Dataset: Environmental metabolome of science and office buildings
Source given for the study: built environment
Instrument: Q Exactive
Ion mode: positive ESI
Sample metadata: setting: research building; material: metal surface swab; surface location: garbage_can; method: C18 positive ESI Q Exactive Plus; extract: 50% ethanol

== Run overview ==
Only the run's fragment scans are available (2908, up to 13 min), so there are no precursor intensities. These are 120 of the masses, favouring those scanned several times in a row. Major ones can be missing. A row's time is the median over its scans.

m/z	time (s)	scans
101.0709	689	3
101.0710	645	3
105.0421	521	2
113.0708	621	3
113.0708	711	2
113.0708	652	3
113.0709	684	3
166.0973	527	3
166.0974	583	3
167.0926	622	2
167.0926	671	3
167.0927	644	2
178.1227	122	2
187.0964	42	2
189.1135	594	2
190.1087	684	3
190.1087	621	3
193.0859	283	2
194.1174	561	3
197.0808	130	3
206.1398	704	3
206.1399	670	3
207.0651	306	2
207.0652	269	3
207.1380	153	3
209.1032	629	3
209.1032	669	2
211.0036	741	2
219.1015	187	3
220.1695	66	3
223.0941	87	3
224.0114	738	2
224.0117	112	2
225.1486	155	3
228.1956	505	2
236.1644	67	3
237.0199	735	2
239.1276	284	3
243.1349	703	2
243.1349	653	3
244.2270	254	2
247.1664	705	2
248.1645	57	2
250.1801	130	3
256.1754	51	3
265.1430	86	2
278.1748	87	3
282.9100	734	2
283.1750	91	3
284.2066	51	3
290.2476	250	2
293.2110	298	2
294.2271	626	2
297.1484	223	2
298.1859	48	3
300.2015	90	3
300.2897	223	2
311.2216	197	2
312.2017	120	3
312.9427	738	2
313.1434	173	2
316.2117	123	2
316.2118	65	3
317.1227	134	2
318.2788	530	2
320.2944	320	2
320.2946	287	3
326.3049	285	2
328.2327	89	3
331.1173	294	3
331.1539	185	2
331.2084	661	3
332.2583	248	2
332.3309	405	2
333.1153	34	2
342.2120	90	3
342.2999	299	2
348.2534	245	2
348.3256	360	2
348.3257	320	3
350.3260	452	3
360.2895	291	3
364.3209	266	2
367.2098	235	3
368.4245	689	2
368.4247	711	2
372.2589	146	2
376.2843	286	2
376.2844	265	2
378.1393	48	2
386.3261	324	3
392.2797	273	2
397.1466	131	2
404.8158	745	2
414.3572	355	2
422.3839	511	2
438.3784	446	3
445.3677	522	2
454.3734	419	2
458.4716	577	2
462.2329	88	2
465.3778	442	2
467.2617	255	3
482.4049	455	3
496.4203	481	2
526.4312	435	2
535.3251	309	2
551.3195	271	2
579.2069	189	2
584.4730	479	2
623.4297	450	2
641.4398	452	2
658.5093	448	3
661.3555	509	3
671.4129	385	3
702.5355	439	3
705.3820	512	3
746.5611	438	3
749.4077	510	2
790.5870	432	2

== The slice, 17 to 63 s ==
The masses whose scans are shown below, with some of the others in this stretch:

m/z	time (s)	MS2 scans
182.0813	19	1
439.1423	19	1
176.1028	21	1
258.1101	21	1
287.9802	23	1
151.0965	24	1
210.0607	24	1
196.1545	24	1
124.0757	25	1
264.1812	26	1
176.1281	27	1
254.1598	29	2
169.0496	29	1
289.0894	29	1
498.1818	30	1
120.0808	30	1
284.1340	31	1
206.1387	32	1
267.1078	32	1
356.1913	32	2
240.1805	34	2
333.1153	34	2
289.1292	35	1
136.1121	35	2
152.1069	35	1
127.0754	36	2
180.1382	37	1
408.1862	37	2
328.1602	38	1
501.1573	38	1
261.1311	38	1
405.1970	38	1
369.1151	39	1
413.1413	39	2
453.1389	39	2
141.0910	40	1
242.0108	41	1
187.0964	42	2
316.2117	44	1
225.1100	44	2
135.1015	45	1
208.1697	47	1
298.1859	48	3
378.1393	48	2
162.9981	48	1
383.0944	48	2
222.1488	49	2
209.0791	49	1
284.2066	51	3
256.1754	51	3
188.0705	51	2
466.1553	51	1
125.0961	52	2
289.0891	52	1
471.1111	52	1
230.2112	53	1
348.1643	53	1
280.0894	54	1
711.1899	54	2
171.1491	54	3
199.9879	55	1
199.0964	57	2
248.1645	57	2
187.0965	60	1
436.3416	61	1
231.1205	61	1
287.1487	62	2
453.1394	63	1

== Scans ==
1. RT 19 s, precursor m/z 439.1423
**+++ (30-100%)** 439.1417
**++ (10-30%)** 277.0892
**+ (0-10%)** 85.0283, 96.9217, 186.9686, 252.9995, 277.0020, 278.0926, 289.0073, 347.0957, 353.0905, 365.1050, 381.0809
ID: Likely formula C15H28O13 ([M+Na]+, ion C15H28NaO13+). Class: Glycerolipids.
Fragment ions:
85.0283 C4H5O2+
277.0892 C9H18NaO8+
365.1050 C12H22NaO11+
439.1417 precursor

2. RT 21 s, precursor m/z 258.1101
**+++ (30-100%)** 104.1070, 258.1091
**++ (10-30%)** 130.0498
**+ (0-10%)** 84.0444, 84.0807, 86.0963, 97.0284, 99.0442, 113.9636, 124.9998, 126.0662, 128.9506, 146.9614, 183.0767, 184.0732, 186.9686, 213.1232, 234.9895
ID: The ion is C8H21NO6P+. Class: Glycerophospholipids.
Fragment ions:
84.0444 C4H6NO+
84.0807 C5H10N+
86.0963 C5H12N+
97.0284 C5H5O2+
99.0442 C5H7O2+
104.1070 C5H14NO+
124.9998 C2H6O4P+
130.0498 C5H8NO3+
184.0732 C5H15NO4P+
258.1091 precursor

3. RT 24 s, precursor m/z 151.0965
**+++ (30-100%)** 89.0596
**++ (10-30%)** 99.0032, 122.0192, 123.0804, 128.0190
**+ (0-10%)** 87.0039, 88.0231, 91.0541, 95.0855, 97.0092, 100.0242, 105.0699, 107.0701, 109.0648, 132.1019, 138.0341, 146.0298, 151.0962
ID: Likely formula C6H14O4 ([M+H]+, ion C6H15O4+).
Fragment ions:
89.0596 C4H9O2+
107.0701 C4H11O3+
151.0962 precursor
Possible structures for C6H14O4 [M+H]+ (probability):
0.49 Triethylene glycol, OCCOCCOCCO
0.51 other

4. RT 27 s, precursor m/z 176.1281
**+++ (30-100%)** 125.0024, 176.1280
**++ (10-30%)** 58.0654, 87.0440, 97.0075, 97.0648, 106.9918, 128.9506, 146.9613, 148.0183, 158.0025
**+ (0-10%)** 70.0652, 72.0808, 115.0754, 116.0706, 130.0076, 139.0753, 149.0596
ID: Best ion formula, uncertain: C8H18NO3+.

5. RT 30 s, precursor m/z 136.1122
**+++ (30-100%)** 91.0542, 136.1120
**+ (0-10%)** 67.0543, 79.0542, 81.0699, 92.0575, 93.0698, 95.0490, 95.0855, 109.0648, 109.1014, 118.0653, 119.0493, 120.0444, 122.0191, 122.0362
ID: The ion is C9H14N+. Class: Benzene and substituted derivatives.
Fragment ions:
81.0699 C6H9+
91.0542 C7H7+
136.1120 precursor

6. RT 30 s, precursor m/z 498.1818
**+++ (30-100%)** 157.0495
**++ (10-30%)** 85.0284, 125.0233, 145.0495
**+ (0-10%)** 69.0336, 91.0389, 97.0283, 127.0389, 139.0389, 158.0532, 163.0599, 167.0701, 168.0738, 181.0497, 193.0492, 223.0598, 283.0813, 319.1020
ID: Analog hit: Orcinol gentiobioside | Cc1cc(O)cc(OC2OC(COC3OC(CO)C(O)C(O)C3O)C(O)C(O)C2O)c1 | [M+NH4]+ | delta +31.9898 | +O2. 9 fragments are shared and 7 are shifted. That gives C19H28O14 ([M+NH4]+). Most simply two more oxygens, position undetermined. The link is tentative.
Fragment ions:
69.0336 C4H5O+
85.0284 C4H5O2+
97.0283 C5H5O2+
127.0389 C6H7O3+
139.0389 C7H7O3+
145.0495 C6H9O4+
157.0495 C7H9O4+
163.0599 C6H11O5+
167.0701 C9H11O3+
181.0497 C9H9O4+
223.0598 C11H11O5+
319.1020 C13H19O9+

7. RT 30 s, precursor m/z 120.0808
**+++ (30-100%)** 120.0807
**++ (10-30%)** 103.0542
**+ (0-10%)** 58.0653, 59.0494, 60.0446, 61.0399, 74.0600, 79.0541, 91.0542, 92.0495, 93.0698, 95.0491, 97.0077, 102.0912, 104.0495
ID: The ion is C8H10N+. May be an in-source fragment.
Fragment ions:
79.0541 C6H7+
91.0542 C7H7+
92.0495 C6H6N+
93.0698 C7H9+
103.0542 C8H7+
104.0495 C7H6N+
120.0807 precursor

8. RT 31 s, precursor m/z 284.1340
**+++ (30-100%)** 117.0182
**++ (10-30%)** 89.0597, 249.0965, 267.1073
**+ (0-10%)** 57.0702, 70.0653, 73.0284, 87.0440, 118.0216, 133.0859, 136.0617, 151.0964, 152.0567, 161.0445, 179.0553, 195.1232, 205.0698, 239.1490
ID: Best ion formula, uncertain: C10H22NO8+.
Fragment ions:
73.0284 C3H5O2+
89.0597 C4H9O2+
117.0182 C4H5O4+
133.0859 C6H13O3+
249.0965 C10H17O7+
267.1073 C10H19O8+
Possible structures for C10H18O8 [M+NH4]+ (probability):
0.18 bis[2-(2-hydroxyethoxy)ethyl], O=C(OCCOCCO)C(=O)OCCOCCO
0.82 other

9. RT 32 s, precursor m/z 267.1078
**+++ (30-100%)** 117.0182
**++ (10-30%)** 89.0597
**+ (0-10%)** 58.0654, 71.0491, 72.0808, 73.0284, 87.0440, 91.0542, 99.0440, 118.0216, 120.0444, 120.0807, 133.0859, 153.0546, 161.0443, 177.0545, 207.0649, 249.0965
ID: Tentative formulas, best first: C10H19O8+ 0.86; C11H15N4O4+ 0.14. Top candidate: [M+H]+ of C10H18O8. Under C10H19O8+: fragments: 177.0545 C10H9O3+, 133.0859 C6H13O3+, 117.0182 C4H5O4+, 91.0542 C7H7+, 89.0597 C4H9O2+, 87.0440 C4H7O2+, 73.0284 C3H5O2+.

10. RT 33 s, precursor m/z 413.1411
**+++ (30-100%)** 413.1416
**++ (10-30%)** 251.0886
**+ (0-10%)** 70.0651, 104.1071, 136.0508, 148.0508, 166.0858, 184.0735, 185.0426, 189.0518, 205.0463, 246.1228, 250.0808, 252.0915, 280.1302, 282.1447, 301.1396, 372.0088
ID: Likely formula C17H26O10 ([M+Na]+, ion C17H26NaO10+).
Fragment ions:
136.0508 C8H8O2+•
185.0426 C6H10NaO5+
189.0518 C9H10NaO3+
205.0463 C9H10NaO4+
250.0808 C11H15NaO5+•
251.0886 C11H16NaO5+
413.1416 precursor

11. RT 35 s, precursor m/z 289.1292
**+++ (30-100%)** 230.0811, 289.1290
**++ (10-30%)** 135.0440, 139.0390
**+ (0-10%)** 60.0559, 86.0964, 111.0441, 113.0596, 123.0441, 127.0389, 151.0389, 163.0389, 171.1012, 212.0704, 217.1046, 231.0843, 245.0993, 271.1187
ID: Likely formula C14H16N4O3 ([M+H]+, ion C14H17N4O3+).
Fragment ions:
86.0964 C5H12N+
111.0441 C6H7O2+
113.0596 C6H9O2+
123.0441 C7H7O2+
127.0389 C6H7O3+
135.0440 C8H7O2+
139.0390 C7H7O3+
151.0389 C8H7O3+
163.0389 C9H7O3+
212.0704 C13H10NO2+
230.0811 C13H12NO3+
271.1187 C14H15N4O2+
289.1290 precursor

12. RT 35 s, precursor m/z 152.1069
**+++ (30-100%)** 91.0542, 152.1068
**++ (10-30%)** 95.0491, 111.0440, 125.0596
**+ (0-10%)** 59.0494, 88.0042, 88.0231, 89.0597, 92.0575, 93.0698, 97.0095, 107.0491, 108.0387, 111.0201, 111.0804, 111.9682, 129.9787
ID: The ion is C9H14NO+.
Fragment ions:
59.0494 C3H7O+
91.0542 C7H7+
95.0491 C6H7O+
111.0804 C7H11O+
152.1068 precursor

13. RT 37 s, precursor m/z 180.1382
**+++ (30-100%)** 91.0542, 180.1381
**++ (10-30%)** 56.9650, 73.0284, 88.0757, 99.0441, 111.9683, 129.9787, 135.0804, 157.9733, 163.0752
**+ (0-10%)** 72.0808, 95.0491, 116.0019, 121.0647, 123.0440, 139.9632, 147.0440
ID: Likely formula C11H18NO ([M]+, ion C11H18NO+).

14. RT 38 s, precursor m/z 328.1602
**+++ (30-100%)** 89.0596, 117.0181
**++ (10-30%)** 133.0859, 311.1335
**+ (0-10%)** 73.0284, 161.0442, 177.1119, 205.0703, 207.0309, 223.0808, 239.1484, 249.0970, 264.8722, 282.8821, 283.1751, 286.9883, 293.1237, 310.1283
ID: [M+NH4]+ of C12H22O9; best candidate, uncertain: O=C(O)C(=O)OCCOCCOCCOCCOCCO. Class: Carboxylic acids and derivatives.
Fragment ions:
73.0284 C3H5O2+
89.0596 C4H9O2+
117.0181 C4H5O4+
133.0859 C6H13O3+
249.0970 C10H17O7+
293.1237 C12H21O8+
311.1335 C12H23O9+
Possible structures for C12H22O9 [M+NH4]+ (probability):
0.66 O=C(O)C(=O)OCCOCCOCCOCCOCCO
0.34 other

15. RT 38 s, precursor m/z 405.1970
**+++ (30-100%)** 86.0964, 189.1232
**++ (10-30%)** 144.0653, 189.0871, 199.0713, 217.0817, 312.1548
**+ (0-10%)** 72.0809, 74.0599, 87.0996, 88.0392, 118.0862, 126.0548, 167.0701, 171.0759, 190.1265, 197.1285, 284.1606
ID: Likely formula C16H28N4O8 ([M+H]+, ion C16H29N4O8+). Class: Polypeptides.
Fragment ions:
86.0964 C5H12N+
88.0392 C3H6NO2+
118.0862 C5H12NO2+
144.0653 C6H10NO3+
171.0759 C7H11N2O3+
189.0871 C7H13N2O4+
189.1232 C8H17N2O3+
199.0713 C8H11N2O4+
217.0817 C8H13N2O5+
284.1606 C13H22N3O4+
312.1548 C14H22N3O5+
Possible structures for C16H28N4O8 [M+H]+ (probability):
0.14 CC(C)CC(NC(=O)C(NC(=O)C(N)CC(=O)O)C(C)O)C(=O)NCC(=O)O (in silico)
0.04 CCC(C)C(NC(=O)C(NC(=O)C(N)CC(=O)O)C(C)O)C(=O)NCC(=O)O (in silico)
0.82 other

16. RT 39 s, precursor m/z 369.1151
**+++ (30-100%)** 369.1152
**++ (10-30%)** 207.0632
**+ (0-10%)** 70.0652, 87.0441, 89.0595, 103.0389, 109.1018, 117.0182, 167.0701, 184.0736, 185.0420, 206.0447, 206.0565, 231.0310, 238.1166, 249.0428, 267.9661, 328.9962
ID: Likely formula C15H22O9 ([M+Na]+, ion C15H22NaO9+).
Fragment ions:
87.0441 C4H7O2+
89.0595 C4H9O2+
103.0389 C4H7O3+
109.1018 C8H13+
117.0182 C4H5O4+
167.0701 C9H11O3+
185.0420 C6H10NaO5+
207.0632 C9H12NaO4+
369.1152 precursor

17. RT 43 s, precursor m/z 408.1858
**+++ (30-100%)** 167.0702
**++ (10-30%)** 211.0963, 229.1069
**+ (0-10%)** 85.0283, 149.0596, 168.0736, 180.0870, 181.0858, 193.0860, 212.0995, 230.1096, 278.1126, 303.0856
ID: Comes out with scan 10, and together they fit one molecule, C17H26O10, as [M+Na]+ there and [M+NH4]+ here. [M+NH4]+ of C17H26O10; a weak lead is COc1cc(CC(O)CO)cc(OC)c1OC1OC(CO)C(O)C(O)C1O or something close to it.
Fragment ions:
167.0702 C9H11O3+
193.0860 C11H13O3+
211.0963 C11H15O4+
229.1069 C11H17O5+

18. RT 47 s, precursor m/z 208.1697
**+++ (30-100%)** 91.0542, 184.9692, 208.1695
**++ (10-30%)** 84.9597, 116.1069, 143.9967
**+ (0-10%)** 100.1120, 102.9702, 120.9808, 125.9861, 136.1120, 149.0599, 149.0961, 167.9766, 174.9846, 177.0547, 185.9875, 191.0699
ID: Best ion formula, uncertain: C13H22NO+.

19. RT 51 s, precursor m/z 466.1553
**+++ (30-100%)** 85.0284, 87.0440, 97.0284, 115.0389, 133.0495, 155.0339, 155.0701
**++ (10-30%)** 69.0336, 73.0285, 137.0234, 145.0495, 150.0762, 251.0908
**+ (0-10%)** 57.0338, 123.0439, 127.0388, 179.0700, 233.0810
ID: The ion is C18H28NO13+.
Fragment ions:
57.0338 C3H5O+
69.0336 C4H5O+
73.0285 C3H5O2+
85.0284 C4H5O2+
87.0440 C4H7O2+
97.0284 C5H5O2+
115.0389 C5H7O3+
123.0439 C7H7O2+
127.0388 C6H7O3+
133.0495 C5H9O4+
137.0234 C7H5O3+
145.0495 C6H9O4+
150.0762 C5H12NO4+
155.0339 C7H7O4+
155.0701 C8H11O3+
233.0810 C13H13O4+
251.0908 C13H15O5+

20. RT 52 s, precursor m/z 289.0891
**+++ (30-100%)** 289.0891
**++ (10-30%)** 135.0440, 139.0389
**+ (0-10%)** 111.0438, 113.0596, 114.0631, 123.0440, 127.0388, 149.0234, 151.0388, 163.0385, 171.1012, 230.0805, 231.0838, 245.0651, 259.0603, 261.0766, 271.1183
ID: Best ion formula, uncertain: C10H18NaO8+. Another ion of the same compound would help confirm this.
Fragment ions:
111.0438 C6H7O2+
113.0596 C6H9O2+
123.0440 C7H7O2+
127.0388 C6H7O3+
135.0440 C8H7O2+
139.0389 C7H7O3+
149.0234 C8H5O3+
151.0388 C8H7O3+
163.0385 C9H7O3+
171.1012 C9H15O3+
231.0838 C8H16NaO6+
289.0891 precursor

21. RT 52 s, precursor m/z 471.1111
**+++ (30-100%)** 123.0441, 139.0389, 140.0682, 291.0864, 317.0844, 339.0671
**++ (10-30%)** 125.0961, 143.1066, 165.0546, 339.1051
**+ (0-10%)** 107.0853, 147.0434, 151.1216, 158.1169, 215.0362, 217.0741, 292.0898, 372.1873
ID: Likely formula C18H24O13 ([M+Na]+, ion C18H24NaO13+). Another ion of the same compound would help confirm this.
Fragment ions:
107.0853 C8H11+
123.0441 C7H7O2+
125.0961 C8H13O+
139.0389 C7H7O3+
143.1066 C8H15O2+
147.0434 C9H7O2+
165.0546 C9H9O3+
291.0864 C15H15O6+
317.0844 C11H18NaO9+
339.1051 C14H20NaO8+

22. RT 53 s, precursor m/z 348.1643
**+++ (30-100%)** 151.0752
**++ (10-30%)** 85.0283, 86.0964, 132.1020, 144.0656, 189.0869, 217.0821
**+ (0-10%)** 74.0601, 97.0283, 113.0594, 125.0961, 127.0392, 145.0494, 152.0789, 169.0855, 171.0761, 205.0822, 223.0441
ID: The ion is C15H26NO8+. Class: Organooxygen compounds.
Fragment ions:
85.0283 C4H5O2+
97.0283 C5H5O2+
113.0594 C6H9O2+
125.0961 C8H13O+
127.0392 C6H7O3+
145.0494 C6H9O4+
151.0752 C9H11O2+
169.0855 C9H13O3+
223.0441 C7H11O8+

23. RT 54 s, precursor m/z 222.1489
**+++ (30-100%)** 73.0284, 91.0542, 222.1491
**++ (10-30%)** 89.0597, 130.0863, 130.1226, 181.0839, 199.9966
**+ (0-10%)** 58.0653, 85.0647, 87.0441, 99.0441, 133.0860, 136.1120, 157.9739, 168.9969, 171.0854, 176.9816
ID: The ion is C13H20NO2+.
Fragment ions:
58.0653 C3H8N+
73.0284 C3H5O2+
85.0647 C5H9O+
87.0441 C4H7O2+
91.0542 C7H7+
99.0441 C5H7O2+
130.0863 C6H12NO2+
130.1226 C7H16NO+
136.1120 C9H14N+
222.1491 precursor

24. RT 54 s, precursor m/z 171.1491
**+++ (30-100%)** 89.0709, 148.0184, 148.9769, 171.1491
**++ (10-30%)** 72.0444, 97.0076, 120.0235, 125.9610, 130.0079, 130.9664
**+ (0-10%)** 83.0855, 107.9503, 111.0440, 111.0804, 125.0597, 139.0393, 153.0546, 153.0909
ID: Best ion formula, uncertain: C9H19N2O+. This scan alone may not settle the call. Much of the strong signal is not assigned to this ion.

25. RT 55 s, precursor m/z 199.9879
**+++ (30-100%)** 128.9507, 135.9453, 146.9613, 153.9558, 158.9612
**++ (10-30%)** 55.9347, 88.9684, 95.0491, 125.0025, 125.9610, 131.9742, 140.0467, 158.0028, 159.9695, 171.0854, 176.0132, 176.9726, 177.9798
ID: Reads as iron adduct ion (FeC5H8N2O3+).

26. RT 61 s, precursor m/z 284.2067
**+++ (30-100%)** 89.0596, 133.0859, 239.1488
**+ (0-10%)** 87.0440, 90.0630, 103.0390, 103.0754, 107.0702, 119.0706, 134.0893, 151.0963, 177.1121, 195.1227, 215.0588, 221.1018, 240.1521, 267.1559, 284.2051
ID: [M+NH4]+ of C12H26O6; best candidate, uncertain: 3,6,9,12,15-Pentaoxaheptadecan-1-ol, CCOCCOCCOCCOCCOCCO. Class: Organooxygen compounds.
Fragment ions:
89.0596 C4H9O2+
103.0390 C4H7O3+
133.0859 C6H13O3+
239.1488 C10H23O6+
284.2051 precursor
Possible structures for C12H26O6 [M+NH4]+ (probability):
0.54 3,6,9,12,15-Pentaoxaheptadecan-1-ol, CCOCCOCCOCCOCCOCCO
0.46 other

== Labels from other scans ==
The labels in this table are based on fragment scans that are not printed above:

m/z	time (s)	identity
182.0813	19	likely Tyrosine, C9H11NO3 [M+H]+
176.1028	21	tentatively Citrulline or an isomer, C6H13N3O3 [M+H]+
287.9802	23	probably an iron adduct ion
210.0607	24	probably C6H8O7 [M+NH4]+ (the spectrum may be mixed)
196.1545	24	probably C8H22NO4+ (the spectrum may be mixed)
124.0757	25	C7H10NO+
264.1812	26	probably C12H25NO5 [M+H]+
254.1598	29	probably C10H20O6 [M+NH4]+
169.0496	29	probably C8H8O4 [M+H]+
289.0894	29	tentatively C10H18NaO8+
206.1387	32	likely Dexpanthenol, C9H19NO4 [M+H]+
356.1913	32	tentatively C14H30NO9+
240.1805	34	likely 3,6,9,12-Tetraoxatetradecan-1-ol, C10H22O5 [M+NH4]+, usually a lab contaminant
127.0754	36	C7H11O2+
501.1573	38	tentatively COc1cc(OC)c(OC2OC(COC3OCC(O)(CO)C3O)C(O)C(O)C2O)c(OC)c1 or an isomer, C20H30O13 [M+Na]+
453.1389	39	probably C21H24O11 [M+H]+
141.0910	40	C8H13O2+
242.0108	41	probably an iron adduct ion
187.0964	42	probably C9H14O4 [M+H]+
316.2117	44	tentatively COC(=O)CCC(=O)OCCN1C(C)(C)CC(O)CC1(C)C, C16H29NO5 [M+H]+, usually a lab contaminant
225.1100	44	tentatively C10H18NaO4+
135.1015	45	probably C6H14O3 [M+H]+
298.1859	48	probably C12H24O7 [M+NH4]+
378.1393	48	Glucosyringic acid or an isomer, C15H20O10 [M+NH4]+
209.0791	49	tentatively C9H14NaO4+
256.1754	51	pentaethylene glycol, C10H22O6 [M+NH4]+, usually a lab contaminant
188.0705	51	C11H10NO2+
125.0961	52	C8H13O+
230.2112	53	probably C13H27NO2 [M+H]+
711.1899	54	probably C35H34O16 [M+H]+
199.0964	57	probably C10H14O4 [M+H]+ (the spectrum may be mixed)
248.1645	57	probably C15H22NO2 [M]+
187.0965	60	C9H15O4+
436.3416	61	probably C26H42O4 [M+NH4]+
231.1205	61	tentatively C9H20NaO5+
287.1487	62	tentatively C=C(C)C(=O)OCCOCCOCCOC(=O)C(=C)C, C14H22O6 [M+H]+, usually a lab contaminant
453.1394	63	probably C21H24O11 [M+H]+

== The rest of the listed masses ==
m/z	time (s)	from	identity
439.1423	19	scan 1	probably C15H28O13 [M+Na]+
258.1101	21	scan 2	C8H21NO6P+
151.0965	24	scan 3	probably C6H14O4 [M+H]+
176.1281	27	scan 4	tentatively C8H18NO3+
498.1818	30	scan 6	probably C19H28O14 [M+NH4]+
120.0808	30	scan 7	C8H10N+
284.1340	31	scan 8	tentatively C10H22NO8+
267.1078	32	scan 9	no label
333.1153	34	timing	probably [M+Na]+ of the molecule that gives 328.1602 (tentatively O=C(O)C(=O)OCCOCCOCCOCCOCCO), usually a lab contaminant
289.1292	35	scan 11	probably C14H16N4O3 [M+H]+
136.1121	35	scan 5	C9H14N+
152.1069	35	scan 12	C9H14NO+
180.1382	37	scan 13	probably C11H18NO [M]+
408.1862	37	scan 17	tentatively COc1cc(CC(O)CO)cc(OC)c1OC1OC(CO)C(O)C(O)C1O or an isomer, C17H26O10 [M+NH4]+
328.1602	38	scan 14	tentatively O=C(O)C(=O)OCCOCCOCCOCCOCCO, C12H22O9 [M+NH4]+, usually a lab contaminant
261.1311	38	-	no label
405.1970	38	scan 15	probably C16H28N4O8 [M+H]+
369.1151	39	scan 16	probably C15H22O9 [M+Na]+
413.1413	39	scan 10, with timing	probably [M+Na]+ of the molecule that gives 408.1862 (tentatively COc1cc(CC(O)CO)cc(OC)c1OC1OC(CO)C(O)C(O)C1O or an isomer)
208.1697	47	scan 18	tentatively C13H22NO+
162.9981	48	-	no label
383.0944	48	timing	probably [M+Na]+ of the molecule that gives 378.1393 (Glucosyringic acid or an isomer)
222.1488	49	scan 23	C13H20NO2+
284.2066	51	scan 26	tentatively 3,6,9,12,15-Pentaoxaheptadecan-1-ol, C12H26O6 [M+NH4]+, usually a lab contaminant
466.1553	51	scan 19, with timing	probably [M+NH4]+ of the molecule that gives 471.1111 (C18H24O13)
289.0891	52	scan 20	tentatively C10H18NaO8+
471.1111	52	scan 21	probably C18H24O13 [M+Na]+
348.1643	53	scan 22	C15H26NO8+
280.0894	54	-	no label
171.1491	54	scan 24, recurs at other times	tentatively C9H19N2O+ (the spectrum may be mixed) (perhaps background, or a peak's tail)
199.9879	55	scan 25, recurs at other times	probably an iron adduct ion (perhaps background, or a peak's tail)

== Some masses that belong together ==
- At 37 s, 2 masses probably come from one molecule, tentatively COc1cc(CC(O)CO)cc(OC)c1OC1OC(CO)C(O)C(O)C1O or an isomer (C17H26O10): 408.1862 [M+NH4]+ and 413.1413 [M+Na]+.
- At 38 s, 2 masses probably come from one molecule, tentatively O=C(O)C(=O)OCCOCCOCCOCCOCCO (C12H22O9), usually a lab contaminant: 328.1602 [M+NH4]+ and 333.1153 [M+Na]+.
- At 48 s, 2 masses probably come from one molecule, Glucosyringic acid or an isomer (C15H20O10): 378.1393 [M+NH4]+ and 383.0944 [M+Na]+.
- At 52 s, 2 masses probably come from one molecule, C18H24O13: 471.1111 [M+Na]+ and 466.1553 [M+NH4]+.